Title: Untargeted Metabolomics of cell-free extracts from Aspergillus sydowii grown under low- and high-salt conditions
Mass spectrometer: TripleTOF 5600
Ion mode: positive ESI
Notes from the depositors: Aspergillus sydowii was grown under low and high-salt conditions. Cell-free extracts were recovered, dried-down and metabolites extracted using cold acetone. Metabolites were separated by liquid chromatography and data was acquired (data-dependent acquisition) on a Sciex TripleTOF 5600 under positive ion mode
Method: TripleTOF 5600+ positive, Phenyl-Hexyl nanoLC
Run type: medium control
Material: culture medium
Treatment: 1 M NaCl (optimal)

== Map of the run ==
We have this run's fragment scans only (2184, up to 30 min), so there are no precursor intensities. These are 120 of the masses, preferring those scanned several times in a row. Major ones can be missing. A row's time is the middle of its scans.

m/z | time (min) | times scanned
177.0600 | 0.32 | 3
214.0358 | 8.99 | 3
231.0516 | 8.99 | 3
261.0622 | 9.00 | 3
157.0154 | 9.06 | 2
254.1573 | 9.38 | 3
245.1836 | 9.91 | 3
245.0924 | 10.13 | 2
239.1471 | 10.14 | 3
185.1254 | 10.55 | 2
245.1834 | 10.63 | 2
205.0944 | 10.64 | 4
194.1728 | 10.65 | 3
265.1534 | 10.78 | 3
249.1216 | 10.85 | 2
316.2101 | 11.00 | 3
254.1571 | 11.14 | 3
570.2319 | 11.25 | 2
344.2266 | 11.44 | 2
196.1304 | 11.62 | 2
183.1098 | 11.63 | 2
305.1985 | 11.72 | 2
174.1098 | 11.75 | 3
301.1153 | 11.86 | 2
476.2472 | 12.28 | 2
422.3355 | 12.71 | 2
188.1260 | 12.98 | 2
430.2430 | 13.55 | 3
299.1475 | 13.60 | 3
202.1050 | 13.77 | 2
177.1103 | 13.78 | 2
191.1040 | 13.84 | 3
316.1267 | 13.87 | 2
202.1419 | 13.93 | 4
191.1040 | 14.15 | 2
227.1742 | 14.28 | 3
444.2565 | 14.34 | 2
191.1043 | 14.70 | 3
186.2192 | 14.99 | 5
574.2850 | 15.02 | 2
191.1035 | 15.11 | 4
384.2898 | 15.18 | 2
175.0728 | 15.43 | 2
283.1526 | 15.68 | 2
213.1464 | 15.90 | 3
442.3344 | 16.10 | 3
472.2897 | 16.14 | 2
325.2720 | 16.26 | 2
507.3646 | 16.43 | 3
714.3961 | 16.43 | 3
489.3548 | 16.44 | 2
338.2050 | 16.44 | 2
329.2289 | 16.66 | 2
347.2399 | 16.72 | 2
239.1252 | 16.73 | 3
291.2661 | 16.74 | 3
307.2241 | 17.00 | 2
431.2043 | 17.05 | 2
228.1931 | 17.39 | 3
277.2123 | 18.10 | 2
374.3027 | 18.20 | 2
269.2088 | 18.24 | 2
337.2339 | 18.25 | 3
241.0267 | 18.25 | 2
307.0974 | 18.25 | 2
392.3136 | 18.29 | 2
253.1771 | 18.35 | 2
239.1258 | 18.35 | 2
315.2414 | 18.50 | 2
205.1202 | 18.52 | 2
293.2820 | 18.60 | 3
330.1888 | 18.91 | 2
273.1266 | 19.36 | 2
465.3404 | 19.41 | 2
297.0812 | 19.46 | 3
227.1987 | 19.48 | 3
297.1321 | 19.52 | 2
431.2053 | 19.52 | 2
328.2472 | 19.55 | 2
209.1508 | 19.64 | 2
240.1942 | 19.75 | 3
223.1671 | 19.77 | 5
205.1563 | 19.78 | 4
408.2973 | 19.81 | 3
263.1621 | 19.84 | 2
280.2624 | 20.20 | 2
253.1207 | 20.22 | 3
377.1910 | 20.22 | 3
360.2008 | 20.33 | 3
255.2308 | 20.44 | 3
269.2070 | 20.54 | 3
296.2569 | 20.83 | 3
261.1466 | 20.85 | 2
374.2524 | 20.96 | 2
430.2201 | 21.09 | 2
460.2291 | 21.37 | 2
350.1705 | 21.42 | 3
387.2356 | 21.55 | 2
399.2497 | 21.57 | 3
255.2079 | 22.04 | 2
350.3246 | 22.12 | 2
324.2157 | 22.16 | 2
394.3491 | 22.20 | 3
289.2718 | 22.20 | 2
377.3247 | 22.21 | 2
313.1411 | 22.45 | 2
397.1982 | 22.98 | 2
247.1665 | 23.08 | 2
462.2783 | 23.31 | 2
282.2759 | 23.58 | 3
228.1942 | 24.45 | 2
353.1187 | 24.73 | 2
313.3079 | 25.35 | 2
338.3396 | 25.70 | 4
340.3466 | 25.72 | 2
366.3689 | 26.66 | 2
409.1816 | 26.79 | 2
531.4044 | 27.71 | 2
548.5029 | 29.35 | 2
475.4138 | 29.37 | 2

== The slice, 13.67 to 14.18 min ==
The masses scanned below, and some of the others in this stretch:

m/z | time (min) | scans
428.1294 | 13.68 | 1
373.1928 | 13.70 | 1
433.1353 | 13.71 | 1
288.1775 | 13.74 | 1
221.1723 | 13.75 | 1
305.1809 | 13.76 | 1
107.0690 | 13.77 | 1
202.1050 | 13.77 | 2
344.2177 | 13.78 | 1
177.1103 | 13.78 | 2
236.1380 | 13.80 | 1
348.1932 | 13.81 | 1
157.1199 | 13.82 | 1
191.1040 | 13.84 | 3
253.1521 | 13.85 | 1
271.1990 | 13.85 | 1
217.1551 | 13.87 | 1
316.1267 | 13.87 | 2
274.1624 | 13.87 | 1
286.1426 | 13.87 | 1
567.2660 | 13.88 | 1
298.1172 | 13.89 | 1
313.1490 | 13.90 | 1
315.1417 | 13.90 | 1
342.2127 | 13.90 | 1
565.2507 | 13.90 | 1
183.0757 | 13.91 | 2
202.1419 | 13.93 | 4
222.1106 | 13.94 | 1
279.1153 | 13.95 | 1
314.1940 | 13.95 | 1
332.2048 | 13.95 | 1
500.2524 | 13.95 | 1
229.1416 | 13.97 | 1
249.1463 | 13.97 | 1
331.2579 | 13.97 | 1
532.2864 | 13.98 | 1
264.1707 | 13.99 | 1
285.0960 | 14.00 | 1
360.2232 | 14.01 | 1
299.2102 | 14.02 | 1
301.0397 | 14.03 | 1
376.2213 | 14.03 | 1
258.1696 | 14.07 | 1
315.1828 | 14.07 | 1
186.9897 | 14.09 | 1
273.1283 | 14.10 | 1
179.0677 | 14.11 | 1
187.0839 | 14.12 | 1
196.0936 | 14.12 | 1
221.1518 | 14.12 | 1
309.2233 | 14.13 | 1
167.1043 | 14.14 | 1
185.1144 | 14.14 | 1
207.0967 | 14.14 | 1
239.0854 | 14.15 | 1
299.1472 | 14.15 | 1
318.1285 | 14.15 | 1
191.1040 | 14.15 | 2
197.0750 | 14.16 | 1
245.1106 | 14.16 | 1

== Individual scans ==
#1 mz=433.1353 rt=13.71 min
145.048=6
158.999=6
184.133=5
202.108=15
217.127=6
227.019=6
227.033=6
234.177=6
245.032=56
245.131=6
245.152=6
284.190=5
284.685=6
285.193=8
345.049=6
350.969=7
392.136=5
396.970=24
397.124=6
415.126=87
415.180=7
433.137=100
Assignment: Mass differences fit H2O to 415.126. Ranked ion formulas (unconfirmed): C16H25N4O8S+ 0.08. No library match.

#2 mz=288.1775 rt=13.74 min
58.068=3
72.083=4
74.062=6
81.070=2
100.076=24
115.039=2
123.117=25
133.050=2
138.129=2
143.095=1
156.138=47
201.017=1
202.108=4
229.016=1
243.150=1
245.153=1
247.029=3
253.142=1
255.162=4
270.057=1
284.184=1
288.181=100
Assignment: C14H26NO5+; most likely C14H25NO5 as [M+H]+. No structure assigned.
Structure candidates for C14H25NO5 [M+H]+, most likely first:
  COC(=O)CCC(=O)OC1CC(C)(C)N(O)C(C)(C)C1 (8%)
  CC1(C)CC(OC(=O)CCCC(=O)O)CC(C)(C)N1O (in silico) (8%)
  CC(CC(=O)O)C(=O)OC1CC(C)(C)N(O)C(C)(C)C1 (7%)
  something else (77%)
Peak assignments:
  288.181 C14H26NO5+ precursor
  202.108 C9H16NO4+
  156.138 C9H18NO+
  133.050 C5H9O4+
  123.117 C9H15+
  115.039 C5H7O3+
  100.076 C5H10NO+
  74.062 C3H8NO+
  72.083 C4H10N+

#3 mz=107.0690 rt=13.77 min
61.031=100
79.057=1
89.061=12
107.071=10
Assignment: C4H11O3+; most likely C4H10O3 as [M+H]+. No structure assigned. Some main peaks are unassigned, so the spectrum may be mixed.

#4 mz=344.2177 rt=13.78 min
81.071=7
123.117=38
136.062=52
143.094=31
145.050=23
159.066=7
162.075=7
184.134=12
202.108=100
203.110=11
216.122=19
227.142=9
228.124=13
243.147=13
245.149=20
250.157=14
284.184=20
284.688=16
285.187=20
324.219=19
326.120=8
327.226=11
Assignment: Small ions: 81.071 C6H9+. No formula scored well. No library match.

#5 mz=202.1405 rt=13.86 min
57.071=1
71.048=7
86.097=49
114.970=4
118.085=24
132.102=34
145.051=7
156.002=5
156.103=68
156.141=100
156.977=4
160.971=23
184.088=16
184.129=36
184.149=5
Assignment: C10H20NO3+; most likely C10H19NO3 as [M+H]+. No structure assigned.
Peak assignments:
  156.141 C9H18NO+
  156.103 C8H14NO2+
  132.102 C6H14NO2+
  86.097 C5H12N+
  71.048 C4H7O+

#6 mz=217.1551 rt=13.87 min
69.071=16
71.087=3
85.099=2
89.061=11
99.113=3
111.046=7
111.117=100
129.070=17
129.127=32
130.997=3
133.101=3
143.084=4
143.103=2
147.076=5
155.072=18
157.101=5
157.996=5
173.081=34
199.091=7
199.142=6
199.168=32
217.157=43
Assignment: Small ions: 111.117 C8H15+, 89.061 C4H9O2+, 69.071 C5H9+. No formula scored well. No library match.

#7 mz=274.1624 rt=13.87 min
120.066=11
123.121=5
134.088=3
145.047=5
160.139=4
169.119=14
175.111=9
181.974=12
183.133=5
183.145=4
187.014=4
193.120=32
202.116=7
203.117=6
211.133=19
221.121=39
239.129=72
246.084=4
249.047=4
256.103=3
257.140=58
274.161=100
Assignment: Mass differences fit NH3 to 257.140, H2O + NH3 to 239.129. Small ions: 120.066 C4H10NO3+. No formula scored well. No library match.

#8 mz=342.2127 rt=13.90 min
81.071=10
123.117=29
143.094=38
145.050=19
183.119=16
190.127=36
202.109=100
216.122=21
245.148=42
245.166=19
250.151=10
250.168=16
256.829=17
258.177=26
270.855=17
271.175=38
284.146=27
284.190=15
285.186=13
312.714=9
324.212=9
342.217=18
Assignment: Small ions: 81.071 C6H9+. No formula scored well. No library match.

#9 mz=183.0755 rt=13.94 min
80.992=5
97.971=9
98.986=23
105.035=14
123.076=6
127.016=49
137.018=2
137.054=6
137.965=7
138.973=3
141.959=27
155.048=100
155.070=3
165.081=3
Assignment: Ranked ion formulas (unconfirmed): C6H16O4P+ 0.11. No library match.

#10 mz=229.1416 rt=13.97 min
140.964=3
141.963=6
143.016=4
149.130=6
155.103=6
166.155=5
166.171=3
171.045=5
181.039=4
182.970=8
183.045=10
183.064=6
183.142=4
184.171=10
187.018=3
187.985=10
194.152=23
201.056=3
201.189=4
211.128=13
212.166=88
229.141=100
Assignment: Tentative composition C10H22NaO4+. Another ion of the same compound would help confirm this.

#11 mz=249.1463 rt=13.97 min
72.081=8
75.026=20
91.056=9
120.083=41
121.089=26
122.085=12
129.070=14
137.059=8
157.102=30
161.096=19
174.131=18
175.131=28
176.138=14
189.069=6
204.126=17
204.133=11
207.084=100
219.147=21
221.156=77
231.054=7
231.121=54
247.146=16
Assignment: Tentative composition C15H21O3+.

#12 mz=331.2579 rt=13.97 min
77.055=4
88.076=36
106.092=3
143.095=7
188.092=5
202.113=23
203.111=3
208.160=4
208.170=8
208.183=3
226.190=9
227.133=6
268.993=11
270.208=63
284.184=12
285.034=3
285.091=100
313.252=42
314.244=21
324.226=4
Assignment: Tentative composition C17H35N2O4+. The call may need more than this one scan.

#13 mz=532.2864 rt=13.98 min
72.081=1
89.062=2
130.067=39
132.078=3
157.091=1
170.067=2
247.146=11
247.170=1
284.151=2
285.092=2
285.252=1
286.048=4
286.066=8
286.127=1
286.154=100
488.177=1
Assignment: Tentative composition C30H38N5O4+.
Peak assignments:
  247.146 C14H19N2O2+
  130.067 C9H8N+

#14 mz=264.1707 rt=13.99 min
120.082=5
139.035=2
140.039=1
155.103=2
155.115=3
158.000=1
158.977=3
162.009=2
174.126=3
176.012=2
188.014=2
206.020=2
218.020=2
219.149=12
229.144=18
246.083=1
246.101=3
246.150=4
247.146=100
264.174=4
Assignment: Mass differences fit NH3 to 247.146. Ranked ion formulas (unconfirmed): C14H22N3O2+ 0.58. Top candidate: [M+H]+ of C14H21N3O2. Assuming C14H22N3O2+: assigned product ions: 247.146 C14H19N2O2+, 219.149 C13H19N2O+, 120.082 C8H10N+. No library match.

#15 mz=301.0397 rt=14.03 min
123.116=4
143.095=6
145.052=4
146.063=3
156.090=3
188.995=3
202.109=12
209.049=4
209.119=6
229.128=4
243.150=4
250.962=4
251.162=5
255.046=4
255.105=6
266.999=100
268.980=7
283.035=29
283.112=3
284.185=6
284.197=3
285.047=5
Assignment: Reads as siloxane background ion.

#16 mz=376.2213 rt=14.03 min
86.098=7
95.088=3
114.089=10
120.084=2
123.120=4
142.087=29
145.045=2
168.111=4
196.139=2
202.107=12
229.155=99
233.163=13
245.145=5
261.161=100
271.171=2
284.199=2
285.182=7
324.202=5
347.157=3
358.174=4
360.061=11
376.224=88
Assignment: C20H30N3O4+; most likely C20H29N3O4 as [M+H]+. No structure assigned.
Structure candidates for C20H29N3O4 [M+H]+, most likely first:
  CC(C)C(C(=O)N1CCCC1C(=O)O)N(C)C(=O)C(N)Cc1ccccc1 (in silico) (20%)
  something else (80%)
Peak assignments:
  376.224 C20H30N3O4+ precursor
  285.182 C14H25N2O4+
  261.161 C15H21N2O2+
  229.155 C11H21N2O3+
  202.107 C9H16NO4+
  142.087 C7H12NO2+
  86.098 C5H12N+

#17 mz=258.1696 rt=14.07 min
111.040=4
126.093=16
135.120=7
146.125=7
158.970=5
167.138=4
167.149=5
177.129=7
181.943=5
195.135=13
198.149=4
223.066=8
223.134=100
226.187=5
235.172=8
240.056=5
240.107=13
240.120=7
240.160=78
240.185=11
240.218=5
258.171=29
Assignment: Tentative composition C13H24NO4+.
Peak assignments:
  258.171 C13H24NO4+ precursor
  240.160 C13H22NO3+
  223.134 C13H19O3+
  198.149 C11H20NO2+
  177.129 C12H17O+
  126.093 C7H12NO+

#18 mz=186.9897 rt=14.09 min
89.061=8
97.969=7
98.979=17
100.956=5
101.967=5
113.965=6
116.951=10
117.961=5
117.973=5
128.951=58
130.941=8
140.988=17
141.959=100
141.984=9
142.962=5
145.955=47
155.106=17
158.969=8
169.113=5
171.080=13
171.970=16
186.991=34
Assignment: Reads as inorganic or metal-containing ion.

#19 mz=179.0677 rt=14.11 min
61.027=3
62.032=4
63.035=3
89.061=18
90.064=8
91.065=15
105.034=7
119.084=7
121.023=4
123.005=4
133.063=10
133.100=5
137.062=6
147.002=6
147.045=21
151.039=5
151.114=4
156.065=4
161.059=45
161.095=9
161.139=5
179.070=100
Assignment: Tentative composition C10H11O3+.
Structure candidates for C10H10O3 [M+H]+, most likely first:
  Coniferyl aldehyde, COc1cc(C=CC=O)ccc1O (7%)
  3-methoxy-3,4-dihydroisochromen-1-one, COC1Cc2ccccc2C(=O)O1 (4%)
  3-(2-hydroxy-3-methoxyphenyl)prop-2-enal, COc1cccc(C=CC=O)c1O (3%)
  4-Methoxycinnamic acid, COc1ccc(C=CC(=O)O)cc1 (3%)
  something else (83%)
Peak assignments:
  179.070 C10H11O3+ precursor
  161.059 C10H9O2+
  151.039 C8H7O3+
  147.045 C9H7O2+
  137.062 C8H9O2+
  105.034 C7H5O+
  61.027 C2H5O2+

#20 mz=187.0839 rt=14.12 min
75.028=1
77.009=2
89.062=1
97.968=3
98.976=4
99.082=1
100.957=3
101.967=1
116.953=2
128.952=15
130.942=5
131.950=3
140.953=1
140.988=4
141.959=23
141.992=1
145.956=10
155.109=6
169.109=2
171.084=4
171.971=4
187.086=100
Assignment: No formula scored well. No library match.

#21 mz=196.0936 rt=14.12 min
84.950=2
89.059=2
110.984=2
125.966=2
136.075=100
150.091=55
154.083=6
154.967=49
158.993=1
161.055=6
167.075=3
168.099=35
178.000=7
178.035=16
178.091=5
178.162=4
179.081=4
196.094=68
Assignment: Mass differences fit CH2O2 to 150.091, C2H4O2 to 136.075. No formula scored well. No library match.

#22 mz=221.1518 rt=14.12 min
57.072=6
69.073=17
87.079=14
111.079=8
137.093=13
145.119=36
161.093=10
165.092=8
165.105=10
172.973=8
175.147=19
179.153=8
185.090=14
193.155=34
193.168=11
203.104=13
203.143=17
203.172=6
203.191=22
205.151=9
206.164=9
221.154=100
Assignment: Tentative composition C14H21O2+.

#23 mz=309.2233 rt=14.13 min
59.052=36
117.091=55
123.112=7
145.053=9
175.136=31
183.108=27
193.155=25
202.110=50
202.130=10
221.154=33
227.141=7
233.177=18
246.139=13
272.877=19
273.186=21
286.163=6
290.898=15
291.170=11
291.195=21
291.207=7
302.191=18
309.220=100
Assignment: No formula scored well. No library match.

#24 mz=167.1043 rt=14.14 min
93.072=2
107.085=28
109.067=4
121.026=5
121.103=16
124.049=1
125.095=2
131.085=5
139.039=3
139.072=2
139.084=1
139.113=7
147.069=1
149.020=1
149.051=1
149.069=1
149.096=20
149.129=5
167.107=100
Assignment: Mass differences fit H2O to 149.096, 2 H2O to 131.085, C2H4O2 to 107.085. Ranked ion formulas (unconfirmed): C10H15O2+ 0.87. Top candidate: [M+H]+ of C10H14O2. Assuming C10H15O2+: peaks explained: 149.096 C10H13O+, 139.113 C9H15O+, 131.085 C10H11+, 125.095 C8H13O+, 121.103 C9H13+, 109.067 C7H9O+, 107.085 C8H11+, 93.072 C7H9+. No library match.

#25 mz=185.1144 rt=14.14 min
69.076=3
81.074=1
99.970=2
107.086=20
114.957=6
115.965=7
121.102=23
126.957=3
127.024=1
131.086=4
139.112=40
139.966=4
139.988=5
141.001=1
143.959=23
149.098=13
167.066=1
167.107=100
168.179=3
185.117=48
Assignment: Tentative composition C10H17O3+.
Peak assignments:
  185.117 C10H17O3+ precursor
  167.107 C10H15O2+
  149.098 C10H13O+
  139.112 C9H15O+
  131.086 C10H11+
  121.102 C9H13+
  107.086 C8H11+

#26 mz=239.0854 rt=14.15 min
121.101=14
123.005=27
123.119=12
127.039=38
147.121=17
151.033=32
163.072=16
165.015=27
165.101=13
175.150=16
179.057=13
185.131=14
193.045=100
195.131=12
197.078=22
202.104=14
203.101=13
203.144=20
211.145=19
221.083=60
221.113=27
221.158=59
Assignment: Mass differences fit C2H2O to 197.078, C2H6O to 193.045. No formula scored well. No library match.

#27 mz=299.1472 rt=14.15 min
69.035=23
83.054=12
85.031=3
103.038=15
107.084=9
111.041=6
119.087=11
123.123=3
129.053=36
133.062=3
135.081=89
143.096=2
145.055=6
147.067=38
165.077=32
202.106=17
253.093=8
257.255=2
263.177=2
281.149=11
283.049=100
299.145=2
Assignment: C13H24NaO6+; most likely C13H24O6 as [M+Na]+. No structure assigned. Another ion of the same compound would help confirm this.
Peak assignments:
  299.145 C13H24NaO6+ precursor
  165.077 C6H13O5+
  147.067 C6H11O4+
  135.081 C9H11O+
  129.053 C4H10NaO3+
  119.087 C9H11+
  111.041 C4H8NaO2+
  103.038 C4H7O3+
  69.035 C4H5O+

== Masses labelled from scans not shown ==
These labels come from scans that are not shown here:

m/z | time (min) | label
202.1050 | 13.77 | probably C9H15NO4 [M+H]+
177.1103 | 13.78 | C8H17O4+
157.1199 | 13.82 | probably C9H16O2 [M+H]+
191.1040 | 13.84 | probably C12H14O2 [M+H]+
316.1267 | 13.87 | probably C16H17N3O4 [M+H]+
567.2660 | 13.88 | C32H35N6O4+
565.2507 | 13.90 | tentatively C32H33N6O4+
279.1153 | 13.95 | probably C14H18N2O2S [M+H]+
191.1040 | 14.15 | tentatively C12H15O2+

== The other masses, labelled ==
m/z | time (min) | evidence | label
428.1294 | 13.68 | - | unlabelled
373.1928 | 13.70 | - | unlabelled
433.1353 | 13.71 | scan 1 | unlabelled
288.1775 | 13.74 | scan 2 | probably C14H25NO5 [M+H]+
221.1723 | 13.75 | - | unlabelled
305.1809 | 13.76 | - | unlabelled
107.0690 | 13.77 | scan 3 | probably C4H10O3 [M+H]+ (the spectrum may be mixed)
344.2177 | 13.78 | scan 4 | unlabelled
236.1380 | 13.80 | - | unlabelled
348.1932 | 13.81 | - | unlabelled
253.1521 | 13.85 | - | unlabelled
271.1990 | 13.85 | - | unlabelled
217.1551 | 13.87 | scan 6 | unlabelled
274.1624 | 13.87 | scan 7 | unlabelled
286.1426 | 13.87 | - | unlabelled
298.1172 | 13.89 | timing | probably [M+H-H2O]+ of the molecule that gives 316.1267 (C16H17N3O4)
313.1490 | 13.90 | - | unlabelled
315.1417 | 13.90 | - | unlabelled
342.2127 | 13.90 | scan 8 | unlabelled
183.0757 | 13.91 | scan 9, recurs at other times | unlabelled (perhaps background, or a peak's tail)
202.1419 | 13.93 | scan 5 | probably C10H19NO3 [M+H]+
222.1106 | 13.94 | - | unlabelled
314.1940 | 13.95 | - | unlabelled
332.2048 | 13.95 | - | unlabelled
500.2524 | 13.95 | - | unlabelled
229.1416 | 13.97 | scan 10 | tentatively C10H22NaO4+
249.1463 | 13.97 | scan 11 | tentatively C15H21O3+
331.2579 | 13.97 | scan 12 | tentatively C17H35N2O4+
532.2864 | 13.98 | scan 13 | tentatively C30H38N5O4+
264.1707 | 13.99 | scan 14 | unlabelled
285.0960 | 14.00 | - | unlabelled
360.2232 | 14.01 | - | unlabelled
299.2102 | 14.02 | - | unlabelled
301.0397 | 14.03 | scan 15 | probably a siloxane background ion
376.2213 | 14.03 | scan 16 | probably C20H29N3O4 [M+H]+
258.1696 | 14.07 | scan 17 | tentatively C13H24NO4+
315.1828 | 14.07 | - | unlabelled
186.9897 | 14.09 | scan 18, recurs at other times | probably an inorganic or metal-containing ion (perhaps background, or a peak's tail)
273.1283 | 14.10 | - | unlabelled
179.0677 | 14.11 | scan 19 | tentatively C10H11O3+
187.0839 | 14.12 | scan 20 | unlabelled
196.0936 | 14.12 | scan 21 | unlabelled
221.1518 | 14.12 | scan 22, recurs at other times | tentatively C14H21O2+ (perhaps background, or a peak's tail)
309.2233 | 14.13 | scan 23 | unlabelled
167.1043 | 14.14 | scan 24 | unlabelled
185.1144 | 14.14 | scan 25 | tentatively C10H17O3+
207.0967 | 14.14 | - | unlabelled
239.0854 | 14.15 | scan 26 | unlabelled
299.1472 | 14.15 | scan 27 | probably C13H24O6 [M+Na]+
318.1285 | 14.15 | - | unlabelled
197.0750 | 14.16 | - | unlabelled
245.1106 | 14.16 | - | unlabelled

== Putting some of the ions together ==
- At 13.87 min, 2 masses probably come from one molecule, C16H17N3O4: 316.1267 [M+H]+ and 298.1172 [M+H-H2O]+.